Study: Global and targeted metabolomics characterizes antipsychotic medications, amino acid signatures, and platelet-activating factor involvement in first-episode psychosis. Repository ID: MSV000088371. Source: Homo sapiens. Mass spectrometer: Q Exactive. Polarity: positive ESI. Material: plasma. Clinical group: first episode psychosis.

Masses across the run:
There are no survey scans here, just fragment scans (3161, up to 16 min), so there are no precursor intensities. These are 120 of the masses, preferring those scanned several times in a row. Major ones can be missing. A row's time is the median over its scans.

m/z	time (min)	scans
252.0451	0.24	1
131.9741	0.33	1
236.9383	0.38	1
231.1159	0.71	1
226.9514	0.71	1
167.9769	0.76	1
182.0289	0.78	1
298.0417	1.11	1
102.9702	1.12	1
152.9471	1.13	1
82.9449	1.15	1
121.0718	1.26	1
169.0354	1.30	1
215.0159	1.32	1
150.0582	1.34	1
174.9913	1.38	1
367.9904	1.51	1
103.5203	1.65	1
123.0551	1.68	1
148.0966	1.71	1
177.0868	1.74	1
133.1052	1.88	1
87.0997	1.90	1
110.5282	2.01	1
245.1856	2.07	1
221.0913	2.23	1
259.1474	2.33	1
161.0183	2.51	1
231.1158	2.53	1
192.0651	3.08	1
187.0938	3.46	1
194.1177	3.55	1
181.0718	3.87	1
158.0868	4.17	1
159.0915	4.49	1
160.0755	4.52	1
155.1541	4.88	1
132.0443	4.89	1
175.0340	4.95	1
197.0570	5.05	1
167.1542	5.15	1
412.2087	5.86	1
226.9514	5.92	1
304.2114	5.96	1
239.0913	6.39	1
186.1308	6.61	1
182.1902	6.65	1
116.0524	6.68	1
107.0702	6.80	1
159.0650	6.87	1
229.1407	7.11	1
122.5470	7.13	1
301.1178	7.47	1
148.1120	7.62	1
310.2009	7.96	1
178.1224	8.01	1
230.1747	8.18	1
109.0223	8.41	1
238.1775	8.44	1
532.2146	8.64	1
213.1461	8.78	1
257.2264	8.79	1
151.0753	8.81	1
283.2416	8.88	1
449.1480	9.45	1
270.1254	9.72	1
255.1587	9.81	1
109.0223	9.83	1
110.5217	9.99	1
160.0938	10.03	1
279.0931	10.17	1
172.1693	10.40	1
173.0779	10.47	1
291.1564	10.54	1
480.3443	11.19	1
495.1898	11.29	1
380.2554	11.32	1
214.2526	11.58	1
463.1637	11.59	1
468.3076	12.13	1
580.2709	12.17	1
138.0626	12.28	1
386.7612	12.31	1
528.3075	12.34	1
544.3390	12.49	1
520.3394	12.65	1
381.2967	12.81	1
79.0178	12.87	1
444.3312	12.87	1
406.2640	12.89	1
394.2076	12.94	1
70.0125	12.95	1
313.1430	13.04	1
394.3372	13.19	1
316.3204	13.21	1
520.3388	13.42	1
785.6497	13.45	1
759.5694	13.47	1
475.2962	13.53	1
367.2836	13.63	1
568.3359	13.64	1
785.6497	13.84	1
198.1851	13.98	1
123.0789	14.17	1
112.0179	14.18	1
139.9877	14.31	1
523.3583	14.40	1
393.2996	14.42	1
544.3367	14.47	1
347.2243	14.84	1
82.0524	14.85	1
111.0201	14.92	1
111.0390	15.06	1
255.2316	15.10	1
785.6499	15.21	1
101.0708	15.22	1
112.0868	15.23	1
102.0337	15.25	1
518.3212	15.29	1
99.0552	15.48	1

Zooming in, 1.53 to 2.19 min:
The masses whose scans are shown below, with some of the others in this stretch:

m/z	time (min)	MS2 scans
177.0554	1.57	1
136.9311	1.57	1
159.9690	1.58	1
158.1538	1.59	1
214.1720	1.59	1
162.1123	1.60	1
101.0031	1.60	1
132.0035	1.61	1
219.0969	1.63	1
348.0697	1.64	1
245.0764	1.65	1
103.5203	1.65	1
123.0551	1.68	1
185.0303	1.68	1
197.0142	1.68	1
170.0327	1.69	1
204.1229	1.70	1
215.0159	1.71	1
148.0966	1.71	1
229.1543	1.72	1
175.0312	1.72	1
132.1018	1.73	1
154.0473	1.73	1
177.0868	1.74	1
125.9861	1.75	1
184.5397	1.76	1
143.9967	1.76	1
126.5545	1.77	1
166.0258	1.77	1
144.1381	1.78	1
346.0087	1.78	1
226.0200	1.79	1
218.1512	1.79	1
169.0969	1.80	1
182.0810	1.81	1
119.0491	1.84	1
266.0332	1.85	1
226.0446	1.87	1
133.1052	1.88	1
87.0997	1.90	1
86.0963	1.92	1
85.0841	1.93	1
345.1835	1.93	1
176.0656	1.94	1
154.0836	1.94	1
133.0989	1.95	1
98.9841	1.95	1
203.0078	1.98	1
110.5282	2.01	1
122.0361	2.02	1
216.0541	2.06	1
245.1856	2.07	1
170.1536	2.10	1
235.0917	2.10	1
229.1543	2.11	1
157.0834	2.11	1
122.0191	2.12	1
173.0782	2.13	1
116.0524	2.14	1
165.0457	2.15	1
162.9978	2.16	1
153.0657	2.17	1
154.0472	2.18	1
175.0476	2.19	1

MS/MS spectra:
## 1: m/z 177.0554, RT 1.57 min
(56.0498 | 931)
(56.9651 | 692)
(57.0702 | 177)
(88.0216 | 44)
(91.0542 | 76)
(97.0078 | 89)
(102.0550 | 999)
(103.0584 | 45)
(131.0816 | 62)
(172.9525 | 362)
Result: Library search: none. Formula: undetermined. Small ions: 131.0816 C5H11N2O2+, 102.0550 C4H8NO2+, 91.0542 C7H7+, 56.0498 C3H6N+.

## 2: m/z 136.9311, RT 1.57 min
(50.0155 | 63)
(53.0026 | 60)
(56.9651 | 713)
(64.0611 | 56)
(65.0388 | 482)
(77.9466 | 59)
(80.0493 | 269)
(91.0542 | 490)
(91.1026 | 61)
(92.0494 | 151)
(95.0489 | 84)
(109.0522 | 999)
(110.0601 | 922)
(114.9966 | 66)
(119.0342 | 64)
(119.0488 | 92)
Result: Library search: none. Formula: undetermined. Neutral losses: HPO3 to 56.9651.

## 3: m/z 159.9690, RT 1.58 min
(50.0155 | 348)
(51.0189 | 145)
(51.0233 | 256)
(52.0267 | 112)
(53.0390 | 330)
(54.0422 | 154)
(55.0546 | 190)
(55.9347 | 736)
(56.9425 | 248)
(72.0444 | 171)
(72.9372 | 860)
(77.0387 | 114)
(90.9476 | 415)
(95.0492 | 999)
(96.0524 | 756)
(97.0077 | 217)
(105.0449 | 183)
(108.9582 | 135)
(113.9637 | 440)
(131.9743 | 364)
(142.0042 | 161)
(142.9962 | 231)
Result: Likely iron adduct ion: FeC3H6NO3+.

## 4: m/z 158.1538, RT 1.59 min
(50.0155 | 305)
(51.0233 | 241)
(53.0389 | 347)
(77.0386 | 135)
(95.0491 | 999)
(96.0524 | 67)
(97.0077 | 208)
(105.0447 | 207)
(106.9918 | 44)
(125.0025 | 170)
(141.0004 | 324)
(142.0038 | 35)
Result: Best ion formula, uncertain: C9H20NO+. The call may need more than this one scan. Much of the strong signal is not assigned to this ion.

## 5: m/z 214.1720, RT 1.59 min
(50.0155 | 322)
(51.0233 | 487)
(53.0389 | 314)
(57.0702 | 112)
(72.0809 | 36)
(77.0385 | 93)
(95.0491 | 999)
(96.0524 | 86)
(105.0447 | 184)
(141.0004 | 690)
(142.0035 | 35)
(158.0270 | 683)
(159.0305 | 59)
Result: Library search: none. Formula: undetermined.

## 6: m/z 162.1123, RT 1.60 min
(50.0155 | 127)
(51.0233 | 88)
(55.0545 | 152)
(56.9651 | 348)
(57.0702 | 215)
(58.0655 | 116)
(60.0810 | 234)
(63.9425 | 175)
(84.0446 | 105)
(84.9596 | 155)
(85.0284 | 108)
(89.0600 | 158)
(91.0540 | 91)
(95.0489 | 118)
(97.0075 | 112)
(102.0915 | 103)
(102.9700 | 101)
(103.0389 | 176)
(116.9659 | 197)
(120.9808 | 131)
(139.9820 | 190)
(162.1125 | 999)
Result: Composition C7H16NO3+; not identified further.
Assigned peaks:
  162.1125 C7H16NO3+ (precursor)
  103.0389 C4H7O3+ (loss of C3H9N)
  102.0915 C5H12NO+ (loss of C2H4O2)
  95.0489 C6H7O+
  91.0540 C7H7+
  89.0600 C4H9O2+ (loss of C3H7NO)
  85.0284 C4H5O2+
  84.0446 C4H6NO+
  60.0810 C3H10N+
  58.0655 C3H8N+
  57.0702 C4H9+
  55.0545 C4H7+
  51.0233 C4H3+
  50.0155 C4H2+•

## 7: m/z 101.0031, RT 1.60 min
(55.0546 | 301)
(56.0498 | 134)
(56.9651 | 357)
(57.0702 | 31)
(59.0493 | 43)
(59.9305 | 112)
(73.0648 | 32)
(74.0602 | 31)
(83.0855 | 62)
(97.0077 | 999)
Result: Composition C2H6NaOS+; not identified further. This ion alone may not settle the call. Much of the strong signal is not assigned to this ion.

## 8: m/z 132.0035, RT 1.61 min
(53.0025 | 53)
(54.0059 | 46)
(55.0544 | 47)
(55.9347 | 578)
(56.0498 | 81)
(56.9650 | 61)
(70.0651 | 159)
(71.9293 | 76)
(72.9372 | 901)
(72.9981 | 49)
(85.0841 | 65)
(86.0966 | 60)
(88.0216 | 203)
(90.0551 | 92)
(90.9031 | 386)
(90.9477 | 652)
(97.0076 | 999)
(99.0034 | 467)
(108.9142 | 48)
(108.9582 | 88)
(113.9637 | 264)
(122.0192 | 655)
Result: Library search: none. Formula: undetermined.

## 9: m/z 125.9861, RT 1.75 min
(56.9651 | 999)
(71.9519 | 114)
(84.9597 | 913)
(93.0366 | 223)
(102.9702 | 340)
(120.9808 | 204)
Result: Reads as inorganic or metal-containing ion.

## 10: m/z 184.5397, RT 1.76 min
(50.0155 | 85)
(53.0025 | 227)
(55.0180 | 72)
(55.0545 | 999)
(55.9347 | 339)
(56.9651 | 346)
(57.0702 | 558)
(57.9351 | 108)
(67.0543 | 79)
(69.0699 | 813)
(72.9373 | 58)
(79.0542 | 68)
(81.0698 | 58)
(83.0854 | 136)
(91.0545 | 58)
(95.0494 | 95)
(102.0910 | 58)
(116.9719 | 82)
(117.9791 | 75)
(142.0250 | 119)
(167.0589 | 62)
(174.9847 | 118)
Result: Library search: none. Formula: undetermined.

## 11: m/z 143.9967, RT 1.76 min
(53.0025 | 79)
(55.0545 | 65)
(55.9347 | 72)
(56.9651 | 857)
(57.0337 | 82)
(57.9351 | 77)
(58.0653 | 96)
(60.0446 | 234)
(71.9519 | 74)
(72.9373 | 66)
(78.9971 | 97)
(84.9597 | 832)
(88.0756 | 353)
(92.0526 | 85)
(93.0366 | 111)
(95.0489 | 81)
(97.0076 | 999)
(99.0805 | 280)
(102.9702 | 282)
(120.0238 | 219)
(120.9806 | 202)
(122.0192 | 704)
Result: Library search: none. Formula: undetermined.

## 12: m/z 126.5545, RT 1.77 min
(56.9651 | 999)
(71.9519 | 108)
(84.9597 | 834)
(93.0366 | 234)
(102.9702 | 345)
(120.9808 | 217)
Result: Reads as inorganic or metal-containing ion.

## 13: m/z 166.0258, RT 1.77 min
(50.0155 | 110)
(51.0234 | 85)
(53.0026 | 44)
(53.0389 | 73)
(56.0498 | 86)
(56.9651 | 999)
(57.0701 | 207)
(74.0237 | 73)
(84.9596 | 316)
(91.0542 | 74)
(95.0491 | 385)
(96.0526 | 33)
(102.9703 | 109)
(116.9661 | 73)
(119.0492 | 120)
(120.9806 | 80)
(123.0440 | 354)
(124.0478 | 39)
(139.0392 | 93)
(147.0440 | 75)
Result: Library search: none. Formula: undetermined. Small ions: 74.0237 C2H4NO2+, 57.0701 C4H9+, 56.0498 C3H6N+, 53.0389 C4H5+, 51.0234 C4H3+.

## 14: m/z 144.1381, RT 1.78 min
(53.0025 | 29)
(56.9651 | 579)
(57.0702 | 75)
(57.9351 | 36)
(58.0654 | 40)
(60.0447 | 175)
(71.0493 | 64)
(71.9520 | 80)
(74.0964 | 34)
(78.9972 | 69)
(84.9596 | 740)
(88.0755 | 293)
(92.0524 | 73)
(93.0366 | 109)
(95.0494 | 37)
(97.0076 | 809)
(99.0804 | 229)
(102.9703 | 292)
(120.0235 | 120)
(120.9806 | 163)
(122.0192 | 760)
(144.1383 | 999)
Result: Best ion formula, uncertain: C8H18NO+. The call may need more than this one scan. Much of the strong signal is not assigned to this ion.

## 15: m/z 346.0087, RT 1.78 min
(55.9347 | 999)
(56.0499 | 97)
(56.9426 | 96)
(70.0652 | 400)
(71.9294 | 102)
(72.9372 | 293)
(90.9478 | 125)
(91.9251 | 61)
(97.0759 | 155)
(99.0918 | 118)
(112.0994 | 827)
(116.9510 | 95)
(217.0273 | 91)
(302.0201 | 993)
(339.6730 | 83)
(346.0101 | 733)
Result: Likely iron adduct ion: FeC10H14N2O8+.

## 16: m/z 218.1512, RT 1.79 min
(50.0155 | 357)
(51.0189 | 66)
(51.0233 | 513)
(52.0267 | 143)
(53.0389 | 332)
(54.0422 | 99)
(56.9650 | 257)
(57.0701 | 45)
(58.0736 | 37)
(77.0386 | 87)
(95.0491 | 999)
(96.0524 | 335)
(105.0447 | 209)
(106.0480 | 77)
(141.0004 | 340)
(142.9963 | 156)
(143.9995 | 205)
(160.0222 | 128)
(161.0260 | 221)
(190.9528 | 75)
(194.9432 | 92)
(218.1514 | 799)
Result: Likely formula C12H21NO ([M+Na]+, ion C12H21NNaO+). This ion alone may not settle the call.
Assigned peaks:
  218.1514 C12H21NNaO+ (precursor)
  95.0491 C6H7O+
  77.0386 C6H5+
  57.0701 C4H9+
  53.0389 C4H5+
  51.0233 C4H3+
  50.0155 C4H2+•

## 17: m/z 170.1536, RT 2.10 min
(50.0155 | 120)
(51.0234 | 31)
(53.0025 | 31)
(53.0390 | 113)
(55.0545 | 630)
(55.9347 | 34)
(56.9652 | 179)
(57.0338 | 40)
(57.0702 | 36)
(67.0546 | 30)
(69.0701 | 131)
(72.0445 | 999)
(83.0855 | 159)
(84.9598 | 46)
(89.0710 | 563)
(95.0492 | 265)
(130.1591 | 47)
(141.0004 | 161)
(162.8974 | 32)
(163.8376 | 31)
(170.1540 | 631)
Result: Likely formula C10H19NO ([M+H]+, ion C10H20NO+).
Assigned peaks:
  170.1540 C10H20NO+ (precursor)
  83.0855 C6H11+ (loss of C4H9NO)
  72.0445 C3H6NO+ (loss of C7H14)
  69.0701 C5H9+
  55.0545 C4H7+
  53.0390 C4H5+
  50.0155 C4H2+•

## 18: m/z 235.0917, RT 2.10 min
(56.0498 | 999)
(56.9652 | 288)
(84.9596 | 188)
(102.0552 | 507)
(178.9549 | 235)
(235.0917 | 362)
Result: Likely formula C8H14N2O6 ([M+H]+, ion C8H15N2O6+).
Assigned peaks:
  235.0917 C8H15N2O6+ (precursor)
  102.0552 C4H8NO2+
  56.0498 C3H6N+
Candidates for C8H14N2O6 [M+H]+, with the chance of each:
  Ethylenediaminetriacetic acid, O=C(O)CNCCN(CC(=O)O)CC(=O)O (40%)
  CC(NC(CC(=O)O)C(=O)O)C(N)C(=O)O (8%)
  2-hydroxypropanoyl 2,5-diamino-5-oxopentaneperoxoate, CC(O)C(=O)OOC(=O)C(N)CCC(N)=O (4%)
  none of these (48%)

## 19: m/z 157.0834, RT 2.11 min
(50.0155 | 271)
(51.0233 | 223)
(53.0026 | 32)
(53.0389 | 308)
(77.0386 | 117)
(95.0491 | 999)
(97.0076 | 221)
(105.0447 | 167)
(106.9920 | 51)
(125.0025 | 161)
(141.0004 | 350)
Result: Best ion formula, uncertain: C6H14NaO3+. The call may need more than this one scan.

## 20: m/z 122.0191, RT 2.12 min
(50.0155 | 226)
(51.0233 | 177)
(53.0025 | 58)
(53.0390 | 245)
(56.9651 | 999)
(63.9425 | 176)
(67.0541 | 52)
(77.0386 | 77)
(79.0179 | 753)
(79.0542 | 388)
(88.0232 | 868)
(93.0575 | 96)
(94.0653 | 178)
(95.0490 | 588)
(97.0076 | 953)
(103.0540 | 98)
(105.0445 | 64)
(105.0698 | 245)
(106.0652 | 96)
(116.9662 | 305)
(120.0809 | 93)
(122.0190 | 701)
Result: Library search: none. Formula: undetermined. Small ions: 77.0386 C6H5+, 51.0233 C4H3+.

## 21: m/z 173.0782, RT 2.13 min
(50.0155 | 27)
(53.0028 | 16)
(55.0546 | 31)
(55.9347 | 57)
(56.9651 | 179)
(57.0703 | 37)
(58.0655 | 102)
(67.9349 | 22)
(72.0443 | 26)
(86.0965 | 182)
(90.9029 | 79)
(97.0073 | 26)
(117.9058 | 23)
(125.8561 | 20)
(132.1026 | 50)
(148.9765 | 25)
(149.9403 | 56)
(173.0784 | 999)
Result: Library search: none. Formula: undetermined. Small ions: 57.0703 C4H9+.

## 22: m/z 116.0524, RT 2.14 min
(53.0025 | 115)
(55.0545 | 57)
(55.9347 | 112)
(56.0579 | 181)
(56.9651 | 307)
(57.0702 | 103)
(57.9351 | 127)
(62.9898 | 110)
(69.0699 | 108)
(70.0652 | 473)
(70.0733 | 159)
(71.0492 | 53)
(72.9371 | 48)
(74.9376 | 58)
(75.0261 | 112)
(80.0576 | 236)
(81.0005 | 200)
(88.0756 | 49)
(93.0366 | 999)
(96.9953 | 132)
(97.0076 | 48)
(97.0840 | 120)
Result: Likely aluminium adduct ion: AlC3H9N2O+. This scan alone may not settle the call.

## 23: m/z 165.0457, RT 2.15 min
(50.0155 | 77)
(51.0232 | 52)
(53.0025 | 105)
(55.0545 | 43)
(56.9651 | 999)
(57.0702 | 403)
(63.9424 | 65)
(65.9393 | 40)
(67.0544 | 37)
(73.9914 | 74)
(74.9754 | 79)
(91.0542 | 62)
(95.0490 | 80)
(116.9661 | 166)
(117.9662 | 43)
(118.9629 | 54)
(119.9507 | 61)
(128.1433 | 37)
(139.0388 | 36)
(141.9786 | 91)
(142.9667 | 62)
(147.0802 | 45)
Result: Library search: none. Formula: undetermined. Small ions: 91.0542 C7H7+, 51.0232 C4H3+.

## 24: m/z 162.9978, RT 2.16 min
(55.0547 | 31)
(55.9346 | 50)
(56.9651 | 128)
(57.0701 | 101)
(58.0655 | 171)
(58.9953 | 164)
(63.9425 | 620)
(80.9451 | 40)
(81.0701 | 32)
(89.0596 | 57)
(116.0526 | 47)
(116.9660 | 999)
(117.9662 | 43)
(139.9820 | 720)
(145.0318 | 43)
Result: Reads as inorganic or metal-containing ion.

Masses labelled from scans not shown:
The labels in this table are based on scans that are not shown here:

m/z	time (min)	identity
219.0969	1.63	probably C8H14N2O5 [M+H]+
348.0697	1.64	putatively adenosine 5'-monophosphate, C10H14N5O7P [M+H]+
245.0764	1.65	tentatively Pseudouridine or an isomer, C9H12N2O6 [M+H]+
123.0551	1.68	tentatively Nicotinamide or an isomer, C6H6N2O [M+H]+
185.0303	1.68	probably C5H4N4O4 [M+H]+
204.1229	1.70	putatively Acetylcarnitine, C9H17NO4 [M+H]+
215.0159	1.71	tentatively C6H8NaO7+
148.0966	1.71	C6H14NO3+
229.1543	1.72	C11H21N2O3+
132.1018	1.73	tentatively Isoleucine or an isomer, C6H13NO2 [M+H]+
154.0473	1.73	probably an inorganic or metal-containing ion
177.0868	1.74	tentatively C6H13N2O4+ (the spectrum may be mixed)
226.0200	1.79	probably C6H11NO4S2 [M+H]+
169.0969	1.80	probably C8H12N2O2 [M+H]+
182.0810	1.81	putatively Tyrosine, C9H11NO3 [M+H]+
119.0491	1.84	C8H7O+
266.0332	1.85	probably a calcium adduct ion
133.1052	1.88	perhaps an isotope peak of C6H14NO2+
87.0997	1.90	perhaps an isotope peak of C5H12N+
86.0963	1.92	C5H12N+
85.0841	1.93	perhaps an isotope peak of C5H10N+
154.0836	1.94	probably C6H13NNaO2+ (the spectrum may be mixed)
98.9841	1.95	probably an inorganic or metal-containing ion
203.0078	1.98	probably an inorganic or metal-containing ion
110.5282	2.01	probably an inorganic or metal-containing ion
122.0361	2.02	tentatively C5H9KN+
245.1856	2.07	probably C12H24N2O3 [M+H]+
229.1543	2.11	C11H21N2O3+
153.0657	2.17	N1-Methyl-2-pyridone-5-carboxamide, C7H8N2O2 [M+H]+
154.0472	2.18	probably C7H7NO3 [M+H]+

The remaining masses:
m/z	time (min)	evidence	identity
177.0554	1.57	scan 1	unassigned
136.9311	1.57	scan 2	unassigned
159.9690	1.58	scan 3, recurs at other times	probably an iron adduct ion (perhaps background, or a peak's tail)
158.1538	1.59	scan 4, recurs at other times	tentatively C9H20NO+ (the spectrum may be mixed) (perhaps background, or a peak's tail)
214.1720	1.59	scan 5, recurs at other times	unassigned (perhaps background, or a peak's tail)
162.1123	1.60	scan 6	C7H16NO3+
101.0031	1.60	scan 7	probably C2H6NaOS+ (the spectrum may be mixed)
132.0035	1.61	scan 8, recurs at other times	unassigned (perhaps background, or a peak's tail)
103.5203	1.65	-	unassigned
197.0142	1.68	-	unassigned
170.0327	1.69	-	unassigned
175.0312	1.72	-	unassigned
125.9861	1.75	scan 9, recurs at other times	probably an inorganic or metal-containing ion (perhaps background, or a peak's tail)
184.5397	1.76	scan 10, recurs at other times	unassigned (perhaps background, or a peak's tail)
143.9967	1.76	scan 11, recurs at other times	unassigned (perhaps background, or a peak's tail)
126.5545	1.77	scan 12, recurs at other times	probably an inorganic or metal-containing ion (perhaps background, or a peak's tail)
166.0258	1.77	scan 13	unassigned
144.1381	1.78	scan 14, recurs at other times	tentatively C8H18NO+ (the spectrum may be mixed) (perhaps background, or a peak's tail)
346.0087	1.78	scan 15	probably an iron adduct ion
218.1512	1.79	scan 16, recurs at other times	probably C12H21NO [M+Na]+ (perhaps background, or a peak's tail)
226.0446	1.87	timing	probably [M+2Na-H]+ of the molecule that gives 182.0810 (putatively Tyrosine)
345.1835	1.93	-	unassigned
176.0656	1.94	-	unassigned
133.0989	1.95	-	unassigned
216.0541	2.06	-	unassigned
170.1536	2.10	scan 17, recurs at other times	probably C10H19NO [M+H]+ (perhaps background, or a peak's tail)
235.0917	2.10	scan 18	probably C8H14N2O6 [M+H]+
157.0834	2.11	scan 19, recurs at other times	tentatively C6H14NaO3+ (perhaps background, or a peak's tail)
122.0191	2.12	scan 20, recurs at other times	unassigned (perhaps background, or a peak's tail)
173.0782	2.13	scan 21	unassigned
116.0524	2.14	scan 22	probably an aluminium adduct ion
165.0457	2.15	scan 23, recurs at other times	unassigned (perhaps background, or a peak's tail)
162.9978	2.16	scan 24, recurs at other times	probably an inorganic or metal-containing ion (perhaps background, or a peak's tail)
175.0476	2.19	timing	probably [M+Na]+ of the molecule that gives 153.0657 (N1-Methyl-2-pyridone-5-carboxamide)

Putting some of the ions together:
- At 1.81 min, 2 masses probably come from one molecule, putatively Tyrosine (C9H11NO3): 182.0810 [M+H]+ and 226.0446 [M+2Na-H]+.
- At 2.17 min, 2 masses probably come from one molecule, N1-Methyl-2-pyridone-5-carboxamide (C7H8N2O2): 153.0657 [M+H]+ and 175.0476 [M+Na]+.